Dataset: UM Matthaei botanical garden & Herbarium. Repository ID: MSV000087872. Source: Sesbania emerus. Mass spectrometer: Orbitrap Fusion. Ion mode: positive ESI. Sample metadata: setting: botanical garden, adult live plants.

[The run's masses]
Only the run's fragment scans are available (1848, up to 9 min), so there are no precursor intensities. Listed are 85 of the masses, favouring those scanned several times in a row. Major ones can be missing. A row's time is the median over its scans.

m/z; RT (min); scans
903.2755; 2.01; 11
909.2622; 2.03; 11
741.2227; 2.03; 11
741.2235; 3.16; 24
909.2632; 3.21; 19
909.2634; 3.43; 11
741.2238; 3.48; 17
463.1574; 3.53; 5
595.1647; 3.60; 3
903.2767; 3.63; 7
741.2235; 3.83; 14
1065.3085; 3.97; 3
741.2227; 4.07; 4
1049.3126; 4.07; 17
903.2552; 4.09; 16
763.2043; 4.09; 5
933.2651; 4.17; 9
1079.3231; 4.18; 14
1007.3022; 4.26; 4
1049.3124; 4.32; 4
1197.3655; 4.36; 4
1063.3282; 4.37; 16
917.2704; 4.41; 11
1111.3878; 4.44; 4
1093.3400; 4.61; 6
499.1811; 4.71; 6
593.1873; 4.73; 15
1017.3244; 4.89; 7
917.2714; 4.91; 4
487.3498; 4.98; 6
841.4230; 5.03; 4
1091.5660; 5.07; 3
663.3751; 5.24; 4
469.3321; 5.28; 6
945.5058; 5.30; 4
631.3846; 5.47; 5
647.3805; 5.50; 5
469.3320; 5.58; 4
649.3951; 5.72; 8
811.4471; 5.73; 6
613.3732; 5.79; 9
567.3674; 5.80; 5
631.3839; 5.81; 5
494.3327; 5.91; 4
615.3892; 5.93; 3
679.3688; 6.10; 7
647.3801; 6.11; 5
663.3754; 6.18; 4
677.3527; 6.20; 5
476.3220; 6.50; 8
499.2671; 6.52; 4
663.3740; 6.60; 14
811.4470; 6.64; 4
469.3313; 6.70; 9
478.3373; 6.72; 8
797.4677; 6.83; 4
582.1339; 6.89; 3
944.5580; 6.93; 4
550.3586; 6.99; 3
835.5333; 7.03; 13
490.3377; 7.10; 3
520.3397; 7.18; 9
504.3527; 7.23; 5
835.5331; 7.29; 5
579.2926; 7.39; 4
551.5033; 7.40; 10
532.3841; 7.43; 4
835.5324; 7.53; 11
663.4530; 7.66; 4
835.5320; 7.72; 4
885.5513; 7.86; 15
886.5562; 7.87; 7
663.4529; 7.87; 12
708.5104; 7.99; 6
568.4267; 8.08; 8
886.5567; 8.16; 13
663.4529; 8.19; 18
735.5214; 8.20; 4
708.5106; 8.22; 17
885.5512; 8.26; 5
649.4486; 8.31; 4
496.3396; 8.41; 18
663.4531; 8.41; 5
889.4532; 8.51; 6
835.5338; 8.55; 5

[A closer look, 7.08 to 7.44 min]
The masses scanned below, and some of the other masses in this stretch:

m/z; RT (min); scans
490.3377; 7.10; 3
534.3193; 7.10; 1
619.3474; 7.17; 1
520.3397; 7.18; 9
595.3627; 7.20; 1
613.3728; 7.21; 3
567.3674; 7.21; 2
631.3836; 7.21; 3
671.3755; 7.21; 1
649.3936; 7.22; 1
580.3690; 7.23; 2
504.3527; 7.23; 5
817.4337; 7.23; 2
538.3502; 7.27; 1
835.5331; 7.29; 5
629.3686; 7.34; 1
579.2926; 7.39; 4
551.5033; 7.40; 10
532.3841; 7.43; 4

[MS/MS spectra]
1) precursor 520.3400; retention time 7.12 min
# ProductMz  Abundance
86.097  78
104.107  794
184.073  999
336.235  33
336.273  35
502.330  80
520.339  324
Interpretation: lysophosphatidylcholine; LPC 18:2; C26H50NO7P; [M+H]+.
Annotated peaks:
  m/z 86.097 C5H12N+
  m/z 104.107 C5H14NO+
  m/z 184.073 C5H15NO4P+
  m/z 502.330 C26H49NO6P+ (H2O lost)
  m/z 520.339 C26H51NO7P+ (precursor)

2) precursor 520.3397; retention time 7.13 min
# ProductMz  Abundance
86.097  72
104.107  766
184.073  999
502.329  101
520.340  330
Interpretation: Fragments are those of a lysophosphatidylcholine. Mass fits LPC 18:2, C26H50NO7P, as [M+H]+.
Annotated peaks:
  m/z 86.097 C5H12N+
  m/z 104.107 C5H14NO+
  m/z 184.073 C5H15NO4P+
  m/z 502.329 C26H49NO6P+ (H2O lost)
  m/z 520.340 C26H51NO7P+ (precursor)

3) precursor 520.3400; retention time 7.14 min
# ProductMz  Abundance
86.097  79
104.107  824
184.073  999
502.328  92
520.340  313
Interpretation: [M+H]+ of LPC 18:2, C26H50NO7P (rule-based lipid annotation).
Annotated peaks:
  m/z 86.097 C5H12N+
  m/z 104.107 C5H14NO+
  m/z 184.073 C5H15NO4P+
  m/z 502.328 C26H49NO6P+ (H2O lost)
  m/z 520.340 C26H51NO7P+ (precursor)

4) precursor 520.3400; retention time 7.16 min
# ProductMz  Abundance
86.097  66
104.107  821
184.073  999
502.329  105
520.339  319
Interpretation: Level 3: LPC 18:2 | C26H50NO7P | [M+H]+.
Annotated peaks:
  m/z 86.097 C5H12N+
  m/z 104.107 C5H14NO+
  m/z 184.073 C5H15NO4P+
  m/z 502.329 C26H49NO6P+ (H2O lost)
  m/z 520.339 C26H51NO7P+ (precursor)

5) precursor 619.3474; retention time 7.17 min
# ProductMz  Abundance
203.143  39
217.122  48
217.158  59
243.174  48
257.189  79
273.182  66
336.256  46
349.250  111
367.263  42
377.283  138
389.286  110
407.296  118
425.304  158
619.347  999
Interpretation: Best ion formula, uncertain: C34H51O10+.
Annotated peaks:
  m/z 203.143 C14H19O+
  m/z 217.122 C14H17O2+
  m/z 217.158 C15H21O+
  m/z 243.174 C17H23O+
  m/z 257.189 C18H25O+
  m/z 367.263 C25H35O2+
  m/z 377.283 C27H37O+
  m/z 389.286 C28H37O+
  m/z 407.296 C28H39O2+
  m/z 425.304 C28H41O3+
  m/z 619.347 C34H51O10+ (precursor)

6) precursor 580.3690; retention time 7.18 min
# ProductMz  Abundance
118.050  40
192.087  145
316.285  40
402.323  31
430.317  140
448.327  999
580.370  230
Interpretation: Losses from the precursor: C5H8O4 to 448.327. Tentative formulas, best first: C28H54NO11+, score 0.83. Top candidate: [M+H]+ of C28H53NO11. Assuming C28H54NO11+: assigned ions: 448.327 C23H46NO7+, 430.317 C23H44NO6+, 192.087 C7H14NO5+, 118.050 C4H8NO3+.

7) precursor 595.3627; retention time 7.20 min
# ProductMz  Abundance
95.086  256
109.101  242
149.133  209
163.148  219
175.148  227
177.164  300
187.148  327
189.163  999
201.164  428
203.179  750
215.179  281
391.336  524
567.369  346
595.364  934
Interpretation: Best ion formula, uncertain: C36H51O7+.
Annotated peaks:
  m/z 95.086 C7H11+
  m/z 109.101 C8H13+
  m/z 149.133 C11H17+
  m/z 163.148 C12H19+
  m/z 175.148 C13H19+
  m/z 177.164 C13H21+
  m/z 187.148 C14H19+
  m/z 189.163 C14H21+
  m/z 201.164 C15H21+
  m/z 203.179 C15H23+
  m/z 215.179 C16H23+
  m/z 391.336 C29H43+
  m/z 567.369 C35H51O6+ (CO lost)
  m/z 595.364 C36H51O7+ (precursor)

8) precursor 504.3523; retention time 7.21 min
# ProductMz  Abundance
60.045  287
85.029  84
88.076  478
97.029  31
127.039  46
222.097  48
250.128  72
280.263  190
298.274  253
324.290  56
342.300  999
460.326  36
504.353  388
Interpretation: Losses from the precursor: C6H10O5 to 342.300. Tentative formulas, best first: C26H50NO8+, score 0.87. Top candidate: [M+H]+ of C26H49NO8. Assuming C26H50NO8+: assigned ions: 342.300 C20H40NO3+, 324.290 C20H38NO2+, 298.274 C18H36NO2+, 280.263 C18H34NO+, 250.128 C10H20NO6+, 222.097 C8H16NO6+, 127.039 C6H7O3+, 88.076 C4H10NO+, 85.029 C4H5O2+, 60.045 C2H6NO+.

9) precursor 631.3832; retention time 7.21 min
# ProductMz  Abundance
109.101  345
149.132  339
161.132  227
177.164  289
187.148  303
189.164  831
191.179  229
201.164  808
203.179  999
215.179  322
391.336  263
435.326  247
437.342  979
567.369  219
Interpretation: [M+H-H2O]+ of C36H56O10; a weak lead is CC1(C)CCC2(C(=O)O)CCC3(C)C(=CCC4C5(C)CCC(OC6OC(C(=O)O)C(O)C(O)C6O)C(C)(CO)C5CCC43C)C2C1 or something close to it.
Annotated peaks:
  m/z 109.101 C8H13+
  m/z 149.132 C11H17+
  m/z 161.132 C12H17+
  m/z 177.164 C13H21+
  m/z 187.148 C14H19+
  m/z 189.164 C14H21+
  m/z 191.179 C14H23+
  m/z 201.164 C15H21+
  m/z 203.179 C15H23+
  m/z 215.179 C16H23+
  m/z 391.336 C29H43+
  m/z 435.326 C30H43O2+
  m/z 437.342 C30H45O2+
  m/z 567.369 C35H51O6+ (CH2O2 + H2O lost)
Chance of each structure for C36H56O10 [M+H-H2O]+:
  CC1(C)CCC2(C(=O)O)CCC3(C)C(=CCC4C5(C)CCC(OC6OC(C(=O)O)C(O)C(O)C6O)C(C)(CO)C5CCC43C)C2C1, p=27%
  none of these, p=73%

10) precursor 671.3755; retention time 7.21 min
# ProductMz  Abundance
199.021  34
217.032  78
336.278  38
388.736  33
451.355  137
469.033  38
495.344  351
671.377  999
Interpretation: C36H56NaO10+; most likely C36H56O10 as [M+Na]+. No structure assigned.
Annotated peaks:
  m/z 199.021 C6H8NaO6+
  m/z 217.032 C6H10NaO7+
  m/z 451.355 C29H48NaO2+
  m/z 495.344 C30H48NaO4+
  m/z 671.377 C36H56NaO10+ (precursor)
Chance of each structure for C36H56O10 [M+Na]+:
  CC1(C)CCC2(C(=O)O)CCC3(C)C(=CCC4C5(C)CCC(OC6OC(C(=O)O)C(O)C(O)C6O)C(C)(CO)C5CCC43C)C2C1, p=28%
  none of these, p=72%

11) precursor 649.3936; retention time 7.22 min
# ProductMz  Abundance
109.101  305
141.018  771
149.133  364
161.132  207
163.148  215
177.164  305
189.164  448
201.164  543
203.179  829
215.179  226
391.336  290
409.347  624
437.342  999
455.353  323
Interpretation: Comes out with scan 9, and together they fit one molecule, C36H56O10, as [M+H-H2O]+ there and [M+H]+ here. [M+H]+ of C36H56O10: CC1(C)CCC2(C(=O)O)CCC3(C)C(=CCC4C5(C)CCC(OC6OC(C(=O)O)C(O)C(O)C6O)C(C)(CO)C5CCC43C)C2C1, or an isomer much like it.
Annotated peaks:
  m/z 109.101 C8H13+
  m/z 141.018 C6H5O4+
  m/z 149.133 C11H17+
  m/z 161.132 C12H17+
  m/z 163.148 C12H19+
  m/z 177.164 C13H21+
  m/z 189.164 C14H21+
  m/z 201.164 C15H21+
  m/z 203.179 C15H23+
  m/z 215.179 C16H23+
  m/z 391.336 C29H43+
  m/z 409.347 C29H45O+
  m/z 437.342 C30H45O2+
  m/z 455.353 C30H47O3+
Chance of each structure for C36H56O10 [M+H]+:
  CC1(C)CCC2(C(=O)O)CCC3(C)C(=CCC4C5(C)CCC(OC6OC(C(=O)O)C(O)C(O)C6O)C(C)(CO)C5CCC43C)C2C1, p=48%
  none of these, p=52%

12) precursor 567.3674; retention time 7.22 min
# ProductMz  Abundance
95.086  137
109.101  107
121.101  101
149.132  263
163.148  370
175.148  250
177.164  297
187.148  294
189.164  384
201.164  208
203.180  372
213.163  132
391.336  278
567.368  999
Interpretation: The ion is C35H51O6+.
Annotated peaks:
  m/z 95.086 C7H11+
  m/z 109.101 C8H13+
  m/z 121.101 C9H13+
  m/z 149.132 C11H17+
  m/z 163.148 C12H19+
  m/z 175.148 C13H19+
  m/z 177.164 C13H21+
  m/z 187.148 C14H19+
  m/z 189.164 C14H21+
  m/z 201.164 C15H21+
  m/z 203.180 C15H23+
  m/z 213.163 C16H21+
  m/z 391.336 C29H43+
  m/z 567.368 C35H51O6+ (precursor)

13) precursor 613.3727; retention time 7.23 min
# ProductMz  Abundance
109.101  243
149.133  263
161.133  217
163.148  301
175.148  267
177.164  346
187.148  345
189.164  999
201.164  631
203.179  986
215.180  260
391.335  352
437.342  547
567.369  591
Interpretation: Appears at about the same time as scan 11, and together they fit one molecule, C36H56O10, as [M+H]+ there and [M+H-2H2O]+ here. [M+H-2H2O]+ of C36H56O10; a weak lead is CC1(C)CCC2(C(=O)O)CCC3(C)C(=CCC4C5(C)CCC(OC6OC(C(=O)O)C(O)C(O)C6O)C(C)(CO)C5CCC43C)C2C1 or something close to it.
Annotated peaks:
  m/z 109.101 C8H13+
  m/z 149.133 C11H17+
  m/z 161.133 C12H17+
  m/z 163.148 C12H19+
  m/z 175.148 C13H19+
  m/z 177.164 C13H21+
  m/z 187.148 C14H19+
  m/z 189.164 C14H21+
  m/z 201.164 C15H21+
  m/z 203.179 C15H23+
  m/z 215.180 C16H23+
  m/z 391.335 C29H43+
  m/z 437.342 C30H45O2+
  m/z 567.369 C35H51O6+ (CH2O2 lost)

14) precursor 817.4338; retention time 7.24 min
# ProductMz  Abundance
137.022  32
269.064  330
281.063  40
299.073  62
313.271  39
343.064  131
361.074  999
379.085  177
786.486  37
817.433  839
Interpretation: [M+Na]+ of C42H66O14: Zingibroside R1, CC1(C)CCC2(C(=O)O)CCC3(C)C(=CCC4C5(C)CCC(OC6OC(C(=O)O)C(O)C(O)C6OC6OC(CO)C(O)C(O)C6O)C(C)(C)C5CCC43C)C2C1, or an isomer much like it.
Annotated peaks:
  m/z 269.064 C10H14NaO7+
  m/z 281.063 C11H14NaO7+
  m/z 299.073 C11H16NaO8+
  m/z 343.064 C12H16NaO10+
  m/z 361.074 C12H18NaO11+
  m/z 379.085 C12H20NaO12+
  m/z 817.433 C42H66NaO14+ (precursor)
Chance of each structure for C42H66O14 [M+Na]+:
  Zingibroside R1, CC1(C)CCC2(C(=O)O)CCC3(C)C(=CCC4C5(C)CCC(OC6OC(C(=O)O)C(O)C(O)C6OC6OC(CO)C(O)C(O)C6O)C(C)(C)C5CCC43C)C2C1, p=18%
  CC1(C)CC(=O)C2(C)CCC3(C)C(=CCC4C5(C)CCC(OC6OC(C(=O)O)C(O)C(O)C6OC6OC(CO)C(O)C(O)C6O)C(C)(CO)C5CCC43C)C2C1, p=6%
  Calendulaglycoside E, CC1(C)CCC2(C(=O)O)CCC3(C)C(=CCC4C5(C)CCC(OC6OC(C(=O)O)C(OC7OC(CO)C(O)C(O)C7O)C(O)C6O)C(C)(C)C5CCC43C)C2C1, p=6%
  CC1(C)CCC2(C(=O)O)CCC3(C)C(=CCC4C5(C)CCC(OC6OC(C(=O)O)C(O)C(OC7OC(CO)C(O)C(O)C7O)C6O)C(C)(C)C5CCC43C)C2C1, p=4%
  none of these, p=66%

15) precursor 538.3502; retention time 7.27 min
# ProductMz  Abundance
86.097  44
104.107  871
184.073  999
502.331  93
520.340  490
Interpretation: Likely the lipid LPC 18:1;O (C26H52NO8P, [M+H]+).
Annotated peaks:
  m/z 86.097 C5H12N+
  m/z 104.107 C5H14NO+
  m/z 184.073 C5H15NO4P+
  m/z 502.331 C26H49NO6P+ (2 H2O lost)
  m/z 520.340 C26H51NO7P+ (H2O lost)

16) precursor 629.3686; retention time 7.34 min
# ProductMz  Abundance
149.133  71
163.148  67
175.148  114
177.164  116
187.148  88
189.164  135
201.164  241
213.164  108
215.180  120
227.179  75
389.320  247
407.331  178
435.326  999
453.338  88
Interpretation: Best ion formula, uncertain: C36H53O9+.
Annotated peaks:
  m/z 149.133 C11H17+
  m/z 163.148 C12H19+
  m/z 175.148 C13H19+
  m/z 177.164 C13H21+
  m/z 187.148 C14H19+
  m/z 189.164 C14H21+
  m/z 201.164 C15H21+
  m/z 213.164 C16H21+
  m/z 215.180 C16H23+
  m/z 227.179 C17H23+
  m/z 389.320 C29H41+
  m/z 407.331 C29H43O+
  m/z 435.326 C30H43O2+
  m/z 453.338 C30H45O3+

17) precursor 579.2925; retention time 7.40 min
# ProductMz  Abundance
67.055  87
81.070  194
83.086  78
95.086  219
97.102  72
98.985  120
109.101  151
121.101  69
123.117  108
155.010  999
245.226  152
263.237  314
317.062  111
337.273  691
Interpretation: Best ion formula, uncertain: C27H48O11P+. Likely class: Glycerophospholipids.
Annotated peaks:
  m/z 67.055 C5H7+
  m/z 81.070 C6H9+
  m/z 83.086 C6H11+
  m/z 95.086 C7H11+
  m/z 97.102 C7H13+
  m/z 98.985 H4O4P+
  m/z 109.101 C8H13+
  m/z 121.101 C9H13+
  m/z 123.117 C9H15+
  m/z 155.010 C3H8O5P+
  m/z 245.226 C18H29+
  m/z 263.237 C18H31O+
  m/z 317.062 C9H18O10P+
  m/z 337.273 C21H37O3+

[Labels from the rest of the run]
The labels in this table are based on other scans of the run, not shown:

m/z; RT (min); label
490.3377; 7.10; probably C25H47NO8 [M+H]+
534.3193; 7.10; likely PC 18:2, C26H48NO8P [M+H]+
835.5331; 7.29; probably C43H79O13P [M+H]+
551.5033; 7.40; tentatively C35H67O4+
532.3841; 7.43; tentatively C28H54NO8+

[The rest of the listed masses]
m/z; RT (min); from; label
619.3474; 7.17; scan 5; tentatively C34H51O10+
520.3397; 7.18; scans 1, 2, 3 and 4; LPC 18:2, C26H50NO7P [M+H]+
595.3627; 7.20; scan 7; tentatively C36H51O7+
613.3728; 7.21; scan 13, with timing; probably [M+H-2H2O]+ of the molecule that gives 649.3936 (C36H56O10)
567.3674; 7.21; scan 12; C35H51O6+
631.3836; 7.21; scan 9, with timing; probably [M+H-H2O]+ of the molecule that gives 649.3936 (C36H56O10)
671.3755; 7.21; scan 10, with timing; probably [M+Na]+ of the molecule that gives 649.3936 (C36H56O10)
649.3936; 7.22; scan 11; CC1(C)CCC2(C(=O)O)CCC3(C)C(=CCC4C5(C)CCC(OC6OC(C(=O)O)C(O)C(O)C6O)C(C)(CO)C5CCC43C)C2C1 or an isomer, C36H56O10 [M+H]+
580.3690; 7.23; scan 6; unknown
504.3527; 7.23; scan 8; unknown
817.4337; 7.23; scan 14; Zingibroside R1 or an isomer, C42H66O14 [M+Na]+
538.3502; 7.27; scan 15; likely LPC 18:1;O, C26H52NO8P [M+H]+
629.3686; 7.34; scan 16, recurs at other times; tentatively C36H53O9+ (perhaps background, or a peak's tail)
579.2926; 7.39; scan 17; tentatively C27H48O11P+

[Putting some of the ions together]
- At 7.22 min, 4 masses probably come from one molecule, CC1(C)CCC2(C(=O)O)CCC3(C)C(=CCC4C5(C)CCC(OC6OC(C(=O)O)C(O)C(O)C6O)C(C)(CO)C5CCC43C)C2C1 or an isomer (C36H56O10): 649.3936 [M+H]+, 671.3755 [M+Na]+, 631.3836 [M+H-H2O]+ and 613.3728 [M+H-2H2O]+.